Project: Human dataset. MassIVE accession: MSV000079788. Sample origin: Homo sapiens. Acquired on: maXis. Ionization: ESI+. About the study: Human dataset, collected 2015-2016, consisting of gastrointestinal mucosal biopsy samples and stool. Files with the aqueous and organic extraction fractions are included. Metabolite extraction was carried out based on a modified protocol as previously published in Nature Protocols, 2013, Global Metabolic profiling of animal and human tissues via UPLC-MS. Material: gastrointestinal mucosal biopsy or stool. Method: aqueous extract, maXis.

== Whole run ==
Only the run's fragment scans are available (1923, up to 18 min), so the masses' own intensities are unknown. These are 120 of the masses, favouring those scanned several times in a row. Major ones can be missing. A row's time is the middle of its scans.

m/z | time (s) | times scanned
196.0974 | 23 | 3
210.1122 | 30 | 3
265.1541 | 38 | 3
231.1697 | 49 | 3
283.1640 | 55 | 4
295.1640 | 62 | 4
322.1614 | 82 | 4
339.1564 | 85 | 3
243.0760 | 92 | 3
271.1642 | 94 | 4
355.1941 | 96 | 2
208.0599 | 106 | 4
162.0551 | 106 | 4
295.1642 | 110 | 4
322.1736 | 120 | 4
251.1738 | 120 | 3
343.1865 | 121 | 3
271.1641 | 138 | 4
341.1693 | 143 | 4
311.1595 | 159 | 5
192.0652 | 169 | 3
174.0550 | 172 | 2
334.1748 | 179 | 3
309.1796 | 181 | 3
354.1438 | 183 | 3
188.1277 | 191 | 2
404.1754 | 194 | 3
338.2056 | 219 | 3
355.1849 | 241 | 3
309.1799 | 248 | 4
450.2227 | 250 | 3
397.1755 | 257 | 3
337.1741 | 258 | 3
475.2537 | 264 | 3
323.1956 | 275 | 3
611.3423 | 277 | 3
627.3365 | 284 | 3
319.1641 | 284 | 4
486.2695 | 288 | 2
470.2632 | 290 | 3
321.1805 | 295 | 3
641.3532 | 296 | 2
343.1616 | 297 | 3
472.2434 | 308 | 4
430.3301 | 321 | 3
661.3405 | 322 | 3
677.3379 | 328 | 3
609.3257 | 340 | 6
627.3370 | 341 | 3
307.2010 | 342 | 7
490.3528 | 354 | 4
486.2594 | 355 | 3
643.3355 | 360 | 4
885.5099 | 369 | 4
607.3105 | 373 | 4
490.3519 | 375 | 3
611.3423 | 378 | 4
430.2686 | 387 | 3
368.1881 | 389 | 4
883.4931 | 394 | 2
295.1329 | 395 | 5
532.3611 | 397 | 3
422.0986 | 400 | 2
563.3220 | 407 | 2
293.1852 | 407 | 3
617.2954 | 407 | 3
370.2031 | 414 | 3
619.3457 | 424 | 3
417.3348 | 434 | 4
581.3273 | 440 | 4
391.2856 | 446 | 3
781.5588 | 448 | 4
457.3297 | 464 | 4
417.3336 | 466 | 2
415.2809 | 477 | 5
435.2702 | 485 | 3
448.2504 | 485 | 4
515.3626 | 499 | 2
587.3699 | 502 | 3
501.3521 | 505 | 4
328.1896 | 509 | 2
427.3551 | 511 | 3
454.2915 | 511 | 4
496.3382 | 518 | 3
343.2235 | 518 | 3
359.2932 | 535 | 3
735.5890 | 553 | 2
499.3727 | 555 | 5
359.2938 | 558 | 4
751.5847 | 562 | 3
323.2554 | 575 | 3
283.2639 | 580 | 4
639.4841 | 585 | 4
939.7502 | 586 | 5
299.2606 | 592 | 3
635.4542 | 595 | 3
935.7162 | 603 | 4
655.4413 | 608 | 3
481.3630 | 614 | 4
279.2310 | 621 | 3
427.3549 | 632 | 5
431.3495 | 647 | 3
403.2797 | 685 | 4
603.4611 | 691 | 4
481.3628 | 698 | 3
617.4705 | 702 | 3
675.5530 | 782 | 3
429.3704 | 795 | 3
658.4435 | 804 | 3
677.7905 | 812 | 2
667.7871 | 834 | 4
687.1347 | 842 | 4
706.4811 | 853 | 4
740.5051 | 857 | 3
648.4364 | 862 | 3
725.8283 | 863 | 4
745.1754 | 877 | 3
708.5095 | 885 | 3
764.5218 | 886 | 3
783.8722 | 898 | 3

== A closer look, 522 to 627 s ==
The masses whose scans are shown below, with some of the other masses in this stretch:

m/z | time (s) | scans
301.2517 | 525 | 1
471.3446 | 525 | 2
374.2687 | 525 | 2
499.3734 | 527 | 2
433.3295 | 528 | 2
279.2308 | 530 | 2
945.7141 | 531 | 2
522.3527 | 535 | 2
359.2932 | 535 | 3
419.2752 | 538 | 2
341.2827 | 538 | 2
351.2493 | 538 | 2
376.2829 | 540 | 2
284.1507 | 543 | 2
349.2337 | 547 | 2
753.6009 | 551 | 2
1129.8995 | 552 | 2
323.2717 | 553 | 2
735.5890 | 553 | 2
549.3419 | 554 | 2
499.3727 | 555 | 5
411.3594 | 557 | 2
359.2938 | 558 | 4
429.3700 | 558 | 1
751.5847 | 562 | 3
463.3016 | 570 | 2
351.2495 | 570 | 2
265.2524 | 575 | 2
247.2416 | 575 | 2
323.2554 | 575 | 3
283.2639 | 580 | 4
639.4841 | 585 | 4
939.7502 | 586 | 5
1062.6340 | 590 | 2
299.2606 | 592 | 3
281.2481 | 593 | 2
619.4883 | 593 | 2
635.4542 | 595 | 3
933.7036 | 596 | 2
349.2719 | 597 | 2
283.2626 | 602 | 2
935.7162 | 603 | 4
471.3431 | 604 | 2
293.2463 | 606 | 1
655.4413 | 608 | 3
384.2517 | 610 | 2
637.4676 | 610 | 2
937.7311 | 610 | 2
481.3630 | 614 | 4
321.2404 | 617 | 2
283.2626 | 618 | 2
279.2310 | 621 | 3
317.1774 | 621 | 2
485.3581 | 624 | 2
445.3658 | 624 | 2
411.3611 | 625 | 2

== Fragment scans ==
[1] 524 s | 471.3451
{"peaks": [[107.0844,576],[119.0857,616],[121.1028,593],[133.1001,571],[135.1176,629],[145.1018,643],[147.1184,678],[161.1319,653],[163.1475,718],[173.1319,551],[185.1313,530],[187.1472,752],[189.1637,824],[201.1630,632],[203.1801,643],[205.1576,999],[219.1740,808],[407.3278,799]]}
Level 3: C30H46O4 | [M+H]+ | C12C(C(=C)C)CCC1(C(=O)O)CCC1(C)C2CCC2C3(C)CCC(=O)C(C)(C)C3C(O)CC21C or isomer. Compound class: Lipids and lipid-like molecules > Prenol lipids.
Peak formulas, by exact mass:
107.0844 = C8H11+
119.0857 = C9H11+
133.1001 = C10H13+
135.1176 = C10H15+
145.1018 = C11H13+
161.1319 = C12H17+
163.1475 = C12H19+
173.1319 = C13H17+
185.1313 = C14H17+
187.1472 = C14H19+
189.1637 = C14H21+
201.1630 = C15H21+
203.1801 = C15H23+
205.1576 = C14H21O+
219.1740 = C15H23O+
407.3278 = C29H43O+

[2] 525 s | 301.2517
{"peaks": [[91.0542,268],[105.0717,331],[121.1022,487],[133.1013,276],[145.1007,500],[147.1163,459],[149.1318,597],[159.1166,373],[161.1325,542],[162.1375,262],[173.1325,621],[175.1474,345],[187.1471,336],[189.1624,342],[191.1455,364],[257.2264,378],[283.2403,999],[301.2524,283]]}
The ion is C21H33O+. Confidence 1.00. Likely class: Steroids and steroid derivatives.
Candidates, with the chance of each:
3alpha-hydroxy-5alpha-pregnan-20-one, CC(=O)C1CCC2C3CCC4CC(O)CCC4(C)C3CCC12C as [M+H-H2O]+ 0.40
5alpha-Pregn-2-en-20-one, CC(=O)C1CCC2C3CCC4CC=CCC4(C)C3CCC12C as [M+H]+ 0.09
CC(=O)C1CCC2C3CCC4CCCCC4(C)C3CC(O)C12C as [M+H-H2O]+ 0.06
none of these 0.45
Peak formulas, by exact mass:
91.0542 = C7H7+
133.1013 = C10H13+
145.1007 = C11H13+
147.1163 = C11H15+
149.1318 = C11H17+
159.1166 = C12H15+
161.1325 = C12H17+
173.1325 = C13H17+
175.1474 = C13H19+
187.1471 = C14H19+
189.1624 = C14H21+
257.2264 = C19H29+
283.2403 = C21H31+
301.2524 = precursor

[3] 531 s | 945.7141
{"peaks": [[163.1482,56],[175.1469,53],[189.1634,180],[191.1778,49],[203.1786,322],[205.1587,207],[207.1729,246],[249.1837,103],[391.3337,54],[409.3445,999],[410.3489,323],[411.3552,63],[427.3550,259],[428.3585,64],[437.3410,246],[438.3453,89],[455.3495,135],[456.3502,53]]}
The ion is C60H97O8+. Confidence 0.97. Likely class: Prenol lipids.
Peak formulas, by exact mass:
163.1482 = C12H19+
175.1469 = C13H19+
189.1634 = C14H21+
203.1786 = C15H23+
205.1587 = C14H21O+
207.1729 = C14H23O+
249.1837 = C16H25O2+
391.3337 = C29H43+
409.3445 = C29H45O+
427.3550 = C29H47O2+
437.3410 = C30H45O2+
455.3495 = C30H47O3+

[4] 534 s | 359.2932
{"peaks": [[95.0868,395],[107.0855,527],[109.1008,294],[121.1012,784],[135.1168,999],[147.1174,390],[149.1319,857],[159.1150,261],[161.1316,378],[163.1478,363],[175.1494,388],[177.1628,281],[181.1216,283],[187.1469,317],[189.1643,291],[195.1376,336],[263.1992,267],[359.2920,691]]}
The ion is C24H39O2+. Confidence 1.00. Likely class: Steroids and steroid derivatives.
Peak formulas, by exact mass:
107.0855 = C8H11+
109.1008 = C8H13+
121.1012 = C9H13+
135.1168 = C10H15+
147.1174 = C11H15+
149.1319 = C11H17+
161.1316 = C12H17+
163.1478 = C12H19+
177.1628 = C13H21+
181.1216 = C11H17O2+
187.1469 = C14H19+
189.1643 = C14H21+
195.1376 = C12H19O2+
263.1992 = C17H27O2+
359.2920 = precursor

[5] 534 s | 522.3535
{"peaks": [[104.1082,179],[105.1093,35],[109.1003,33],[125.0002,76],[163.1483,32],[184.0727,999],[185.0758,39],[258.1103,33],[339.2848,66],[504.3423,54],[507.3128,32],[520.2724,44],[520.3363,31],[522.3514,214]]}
Fragments are those of a lysophosphatidylcholine. Mass fits LPC 18:1, C26H52NO7P, as [M+H]+.
Peak formulas, by exact mass:
125.0002 = C2H6O4P+
184.0727 = C5H15NO4P+
504.3423 = C26H51NO6P+
522.3514 = precursor

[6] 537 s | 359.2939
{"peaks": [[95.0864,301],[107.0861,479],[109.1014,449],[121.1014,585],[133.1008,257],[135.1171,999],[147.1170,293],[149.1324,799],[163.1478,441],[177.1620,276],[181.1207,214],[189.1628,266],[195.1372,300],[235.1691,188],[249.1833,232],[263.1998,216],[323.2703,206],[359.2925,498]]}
The ion is C24H39O2+. Confidence 1.00. Likely class: Steroids and steroid derivatives.
Peak formulas, by exact mass:
95.0864 = C7H11+
107.0861 = C8H11+
109.1014 = C8H13+
121.1014 = C9H13+
133.1008 = C10H13+
135.1171 = C10H15+
147.1170 = C11H15+
149.1324 = C11H17+
163.1478 = C12H19+
189.1628 = C14H21+
195.1372 = C12H19O2+
235.1691 = C15H23O2+
249.1833 = C16H25O2+
263.1998 = C17H27O2+
359.2925 = precursor

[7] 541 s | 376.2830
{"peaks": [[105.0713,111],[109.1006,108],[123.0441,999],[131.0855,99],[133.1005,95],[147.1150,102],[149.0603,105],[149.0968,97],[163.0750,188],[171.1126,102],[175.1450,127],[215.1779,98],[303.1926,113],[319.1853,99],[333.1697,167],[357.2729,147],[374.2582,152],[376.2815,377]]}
The ion is C23H38NO3+. Confidence 0.97.
Peak formulas, by exact mass:
109.1006 = C8H13+
123.0441 = C7H7O2+
131.0855 = C10H11+
133.1005 = C10H13+
149.0603 = C9H9O2+
149.0968 = C10H13O+
163.0750 = C10H11O2+
215.1779 = C16H23+
376.2815 = precursor

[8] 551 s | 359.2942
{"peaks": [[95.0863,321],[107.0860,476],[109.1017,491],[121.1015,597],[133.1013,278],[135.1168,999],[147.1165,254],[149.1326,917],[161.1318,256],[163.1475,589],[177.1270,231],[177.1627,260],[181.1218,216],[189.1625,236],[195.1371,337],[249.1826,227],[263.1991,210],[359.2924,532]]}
The ion is C24H39O2+. Confidence 1.00. Likely class: Steroids and steroid derivatives. Possibly formed in the source.
Peak formulas, by exact mass:
95.0863 = C7H11+
107.0860 = C8H11+
109.1017 = C8H13+
121.1015 = C9H13+
133.1013 = C10H13+
135.1168 = C10H15+
147.1165 = C11H15+
149.1326 = C11H17+
161.1318 = C12H17+
163.1475 = C12H19+
177.1270 = C12H17O+
177.1627 = C13H21+
181.1218 = C11H17O2+
189.1625 = C14H21+
195.1371 = C12H19O2+
263.1991 = C17H27O2+
359.2924 = precursor

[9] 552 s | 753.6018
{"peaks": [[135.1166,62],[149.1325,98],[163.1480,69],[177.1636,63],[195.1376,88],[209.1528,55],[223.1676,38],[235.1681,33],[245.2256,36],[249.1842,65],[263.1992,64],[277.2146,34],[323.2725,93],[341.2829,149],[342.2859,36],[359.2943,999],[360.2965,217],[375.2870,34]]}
The ion is C48H81O6+. Confidence 1.00. Likely class: Steroids and steroid derivatives.
Peak formulas, by exact mass:
135.1166 = C10H15+
149.1325 = C11H17+
163.1480 = C12H19+
177.1636 = C13H21+
195.1376 = C12H19O2+
209.1528 = C13H21O2+
249.1842 = C16H25O2+
263.1992 = C17H27O2+
323.2725 = C24H35+
341.2829 = C24H37O+
359.2943 = C24H39O2+

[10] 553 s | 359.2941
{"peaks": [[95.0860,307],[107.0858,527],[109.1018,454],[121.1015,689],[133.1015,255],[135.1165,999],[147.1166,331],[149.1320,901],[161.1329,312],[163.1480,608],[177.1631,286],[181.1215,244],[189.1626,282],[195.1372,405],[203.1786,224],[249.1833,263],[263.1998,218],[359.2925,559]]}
The ion is C24H39O2+. Confidence 1.00. Likely class: Steroids and steroid derivatives.
Peak formulas, by exact mass:
95.0860 = C7H11+
107.0858 = C8H11+
109.1018 = C8H13+
121.1015 = C9H13+
133.1015 = C10H13+
135.1165 = C10H15+
147.1166 = C11H15+
149.1320 = C11H17+
161.1329 = C12H17+
163.1480 = C12H19+
177.1631 = C13H21+
181.1215 = C11H17O2+
189.1626 = C14H21+
195.1372 = C12H19O2+
203.1786 = C15H23+
249.1833 = C16H25O2+
263.1998 = C17H27O2+
359.2925 = precursor

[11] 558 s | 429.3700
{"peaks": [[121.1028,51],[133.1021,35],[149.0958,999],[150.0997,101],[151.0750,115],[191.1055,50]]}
Tentative composition C29H49O2+. The call may need more than this one scan. Confidence 0.56.
Peak formulas, by exact mass:
149.0958 = C10H13O+
151.0750 = C9H11O2+
191.1055 = C12H15O2+

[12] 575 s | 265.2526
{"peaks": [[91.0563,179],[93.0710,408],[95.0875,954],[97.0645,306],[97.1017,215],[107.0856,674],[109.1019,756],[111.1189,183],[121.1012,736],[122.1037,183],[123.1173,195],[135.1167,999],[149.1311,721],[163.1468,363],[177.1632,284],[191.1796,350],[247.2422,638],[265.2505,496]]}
The ion is C18H33O+. Confidence 1.00.
Peak formulas, by exact mass:
97.0645 = C6H9O+
97.1017 = C7H13+
107.0856 = C8H11+
109.1019 = C8H13+
121.1012 = C9H13+
123.1173 = C9H15+
135.1167 = C10H15+
177.1632 = C13H21+
191.1796 = C14H23+
247.2422 = C18H31+
265.2505 = precursor

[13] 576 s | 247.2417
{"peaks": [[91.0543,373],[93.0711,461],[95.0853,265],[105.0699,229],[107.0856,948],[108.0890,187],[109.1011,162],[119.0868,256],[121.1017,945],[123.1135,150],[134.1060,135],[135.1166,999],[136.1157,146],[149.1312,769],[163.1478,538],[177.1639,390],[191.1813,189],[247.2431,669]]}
The ion is C18H31+. Confidence 1.00.
Peak formulas, by exact mass:
91.0543 = C7H7+
95.0853 = C7H11+
105.0699 = C8H9+
107.0856 = C8H11+
109.1011 = C8H13+
121.1017 = C9H13+
135.1166 = C10H15+
163.1478 = C12H19+
177.1639 = C13H21+
247.2431 = precursor

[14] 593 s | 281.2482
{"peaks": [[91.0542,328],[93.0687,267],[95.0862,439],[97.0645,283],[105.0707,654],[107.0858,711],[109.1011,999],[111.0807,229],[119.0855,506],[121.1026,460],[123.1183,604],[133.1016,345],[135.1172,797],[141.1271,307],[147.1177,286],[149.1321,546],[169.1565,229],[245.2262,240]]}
Tentative composition C18H33O2+. Confidence 0.76.
Peak formulas, by exact mass:
91.0542 = C7H7+
95.0862 = C7H11+
97.0645 = C6H9O+
105.0707 = C8H9+
107.0858 = C8H11+
109.1011 = C8H13+
111.0807 = C7H11O+
119.0855 = C9H11+
133.1016 = C10H13+
135.1172 = C10H15+
141.1271 = C9H17O+
147.1177 = C11H15+
149.1321 = C11H17+
245.2262 = C18H29+

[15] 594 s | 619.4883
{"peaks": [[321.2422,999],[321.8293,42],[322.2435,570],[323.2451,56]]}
Tentative composition C36H68NaO6+. Confidence 0.82.
Peak formulas, by exact mass:
321.2422 = C20H33O3+

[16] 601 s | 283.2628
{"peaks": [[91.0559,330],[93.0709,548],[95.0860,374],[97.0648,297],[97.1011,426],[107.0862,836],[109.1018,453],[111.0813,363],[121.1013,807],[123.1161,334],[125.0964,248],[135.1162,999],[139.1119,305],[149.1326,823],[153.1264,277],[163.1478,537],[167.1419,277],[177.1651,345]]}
Likely formula C18H34O2 ([M+H]+, ion C18H35O2+). Confidence 0.85. Likely class: Fatty Acyls.
Peak formulas, by exact mass:
95.0860 = C7H11+
97.0648 = C6H9O+
97.1011 = C7H13+
107.0862 = C8H11+
109.1018 = C8H13+
111.0813 = C7H11O+
121.1013 = C9H13+
123.1161 = C9H15+
125.0964 = C8H13O+
135.1162 = C10H15+
139.1119 = C9H15O+
149.1326 = C11H17+
153.1264 = C10H17O+
167.1419 = C11H19O+

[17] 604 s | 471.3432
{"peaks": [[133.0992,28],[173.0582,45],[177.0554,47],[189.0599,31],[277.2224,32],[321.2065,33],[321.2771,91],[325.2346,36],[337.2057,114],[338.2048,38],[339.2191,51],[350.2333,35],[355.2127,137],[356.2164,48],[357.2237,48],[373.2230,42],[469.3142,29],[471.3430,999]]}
Tentative composition C28H48NaO4+. Another ion of the same compound would help confirm this.

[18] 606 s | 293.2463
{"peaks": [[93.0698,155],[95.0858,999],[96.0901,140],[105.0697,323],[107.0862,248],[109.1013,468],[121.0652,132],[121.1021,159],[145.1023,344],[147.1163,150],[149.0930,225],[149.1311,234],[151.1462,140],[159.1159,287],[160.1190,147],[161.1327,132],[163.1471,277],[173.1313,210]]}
The ion is C19H33O2+. Confidence 1.00.
Peak formulas, by exact mass:
93.0698 = C7H9+
95.0858 = C7H11+
105.0697 = C8H9+
107.0862 = C8H11+
109.1013 = C8H13+
121.0652 = C8H9O+
121.1021 = C9H13+
147.1163 = C11H15+
159.1159 = C12H15+
161.1327 = C12H17+
163.1471 = C12H19+

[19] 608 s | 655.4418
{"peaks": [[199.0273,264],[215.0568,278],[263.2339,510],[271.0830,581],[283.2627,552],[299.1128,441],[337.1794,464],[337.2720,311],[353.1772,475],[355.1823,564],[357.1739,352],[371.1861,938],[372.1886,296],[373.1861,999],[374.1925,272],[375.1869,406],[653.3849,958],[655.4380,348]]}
Unassigned.

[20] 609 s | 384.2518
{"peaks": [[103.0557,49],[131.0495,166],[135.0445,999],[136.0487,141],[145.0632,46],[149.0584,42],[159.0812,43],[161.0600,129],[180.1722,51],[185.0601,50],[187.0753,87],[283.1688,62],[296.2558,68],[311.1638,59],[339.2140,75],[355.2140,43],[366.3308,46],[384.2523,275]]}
Tentative: guineensine (C24H33NO3, [M+H]+), CC(C)CNC(=O)C=CC=CCCCCCCC=Cc1ccc2c(c1)OCO2, or a close isomer. The spectrum does not place double bonds or branches. Compound class: Organoheterocyclic compounds > Benzodioxoles.
Peak formulas, by exact mass:
131.0495 = C9H7O+
135.0445 = C8H7O2+
159.0812 = C11H11O+
161.0600 = C10H9O2+
185.0601 = C12H9O2+
187.0753 = C12H11O2+
283.1688 = C19H23O2+
384.2523 = precursor

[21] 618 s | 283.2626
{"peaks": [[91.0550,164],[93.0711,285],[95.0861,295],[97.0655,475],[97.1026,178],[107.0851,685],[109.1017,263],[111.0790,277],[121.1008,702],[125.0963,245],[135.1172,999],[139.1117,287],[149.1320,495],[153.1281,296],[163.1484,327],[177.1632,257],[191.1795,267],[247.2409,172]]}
Likely formula C18H34O2 ([M+H]+, ion C18H35O2+). Confidence 0.85.
Peak formulas, by exact mass:
91.0550 = C7H7+
95.0861 = C7H11+
97.0655 = C6H9O+
107.0851 = C8H11+
109.1017 = C8H13+
121.1008 = C9H13+
125.0963 = C8H13O+
135.1172 = C10H15+
139.1117 = C9H15O+
149.1320 = C11H17+
153.1281 = C10H17O+
247.2409 = C18H31+

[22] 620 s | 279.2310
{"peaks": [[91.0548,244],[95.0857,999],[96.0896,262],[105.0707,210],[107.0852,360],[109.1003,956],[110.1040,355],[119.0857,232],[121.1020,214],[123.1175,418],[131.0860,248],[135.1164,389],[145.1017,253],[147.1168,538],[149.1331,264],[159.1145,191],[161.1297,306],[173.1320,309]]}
Likely the lipid FA 18:3 (C18H30O2, [M+H]+). Confidence 0.75.
Peak formulas, by exact mass:
91.0548 = C7H7+
95.0857 = C7H11+
105.0707 = C8H9+
107.0852 = C8H11+
109.1003 = C8H13+
119.0857 = C9H11+
121.1020 = C9H13+
123.1175 = C9H15+
131.0860 = C10H11+
135.1164 = C10H15+
145.1017 = C11H13+
147.1168 = C11H15+
149.1331 = C11H17+

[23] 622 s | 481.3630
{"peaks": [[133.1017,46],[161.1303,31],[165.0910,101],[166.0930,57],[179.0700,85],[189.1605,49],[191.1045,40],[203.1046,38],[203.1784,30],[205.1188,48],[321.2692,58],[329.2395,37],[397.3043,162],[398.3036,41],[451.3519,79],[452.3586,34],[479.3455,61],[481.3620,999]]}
Mass differences fit CH2O to 451.3519. By mass alone: 133.1017 C10H13+.

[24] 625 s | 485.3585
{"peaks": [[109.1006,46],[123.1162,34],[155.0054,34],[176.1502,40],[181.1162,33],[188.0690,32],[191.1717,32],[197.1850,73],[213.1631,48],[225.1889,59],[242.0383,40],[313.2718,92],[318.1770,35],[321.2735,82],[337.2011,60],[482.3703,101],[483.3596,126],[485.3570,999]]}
By mass alone: 123.1162 C9H15+, 109.1006 C8H13+.

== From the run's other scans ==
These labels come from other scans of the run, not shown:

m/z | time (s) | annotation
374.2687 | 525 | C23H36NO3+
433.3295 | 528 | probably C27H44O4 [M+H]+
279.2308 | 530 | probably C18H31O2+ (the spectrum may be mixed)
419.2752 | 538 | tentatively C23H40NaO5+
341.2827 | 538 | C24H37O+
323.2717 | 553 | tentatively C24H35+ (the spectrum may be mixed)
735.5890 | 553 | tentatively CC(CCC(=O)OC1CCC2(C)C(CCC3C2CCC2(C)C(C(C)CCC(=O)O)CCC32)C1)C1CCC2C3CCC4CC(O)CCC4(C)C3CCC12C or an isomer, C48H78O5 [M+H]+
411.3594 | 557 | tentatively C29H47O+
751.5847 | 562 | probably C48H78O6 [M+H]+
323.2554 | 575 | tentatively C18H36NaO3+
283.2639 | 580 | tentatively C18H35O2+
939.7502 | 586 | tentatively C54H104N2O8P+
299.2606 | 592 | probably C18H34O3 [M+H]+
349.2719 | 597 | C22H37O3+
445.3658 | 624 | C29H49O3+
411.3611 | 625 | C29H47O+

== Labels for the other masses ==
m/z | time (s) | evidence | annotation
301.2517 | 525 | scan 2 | C21H33O+
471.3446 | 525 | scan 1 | tentatively C=C(C)C1CCC2(C(=O)O)CCC3(C)C(CCC4C5(C)CCC(=O)C(C)(C)C5C(O)CC43C)C12 or an isomer, C30H46O4 [M+H]+
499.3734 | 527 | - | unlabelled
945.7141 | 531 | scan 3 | C60H97O8+
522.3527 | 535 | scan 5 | LPC 18:1, C26H52NO7P [M+H]+
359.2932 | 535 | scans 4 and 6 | C24H39O2+
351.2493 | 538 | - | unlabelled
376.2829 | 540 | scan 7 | C23H38NO3+
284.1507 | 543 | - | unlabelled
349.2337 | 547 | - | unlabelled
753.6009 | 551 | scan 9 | C48H81O6+
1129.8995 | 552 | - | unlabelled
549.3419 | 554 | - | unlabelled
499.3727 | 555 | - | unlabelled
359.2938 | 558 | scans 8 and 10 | C24H39O2+
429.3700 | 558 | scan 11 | tentatively C29H49O2+
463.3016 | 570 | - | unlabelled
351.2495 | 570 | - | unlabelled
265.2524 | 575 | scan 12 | C18H33O+
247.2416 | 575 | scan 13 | C18H31+
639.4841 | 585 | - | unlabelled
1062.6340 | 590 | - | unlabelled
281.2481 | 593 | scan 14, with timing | probably [M+H-H2O]+ of the molecule that gives 299.2606 (C18H34O3)
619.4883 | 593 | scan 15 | tentatively C36H68NaO6+
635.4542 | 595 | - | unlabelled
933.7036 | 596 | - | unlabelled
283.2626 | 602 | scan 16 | probably C18H34O2 [M+H]+
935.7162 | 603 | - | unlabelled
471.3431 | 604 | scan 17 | tentatively C28H48NaO4+
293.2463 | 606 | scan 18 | C19H33O2+
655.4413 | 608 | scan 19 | unlabelled
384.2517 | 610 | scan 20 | tentatively guineensine or an isomer, C24H33NO3 [M+H]+
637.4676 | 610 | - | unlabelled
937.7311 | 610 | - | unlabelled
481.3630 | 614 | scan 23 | unlabelled
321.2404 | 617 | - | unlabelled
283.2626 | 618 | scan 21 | probably C18H34O2 [M+H]+
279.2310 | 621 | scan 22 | likely FA 18:3, C18H30O2 [M+H]+
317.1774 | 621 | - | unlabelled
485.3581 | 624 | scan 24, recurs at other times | unlabelled (perhaps background, or a peak's tail)

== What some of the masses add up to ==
- At 592 s, 2 masses probably come from one molecule, C18H34O3: 299.2606 [M+H]+ and 281.2481 [M+H-H2O]+.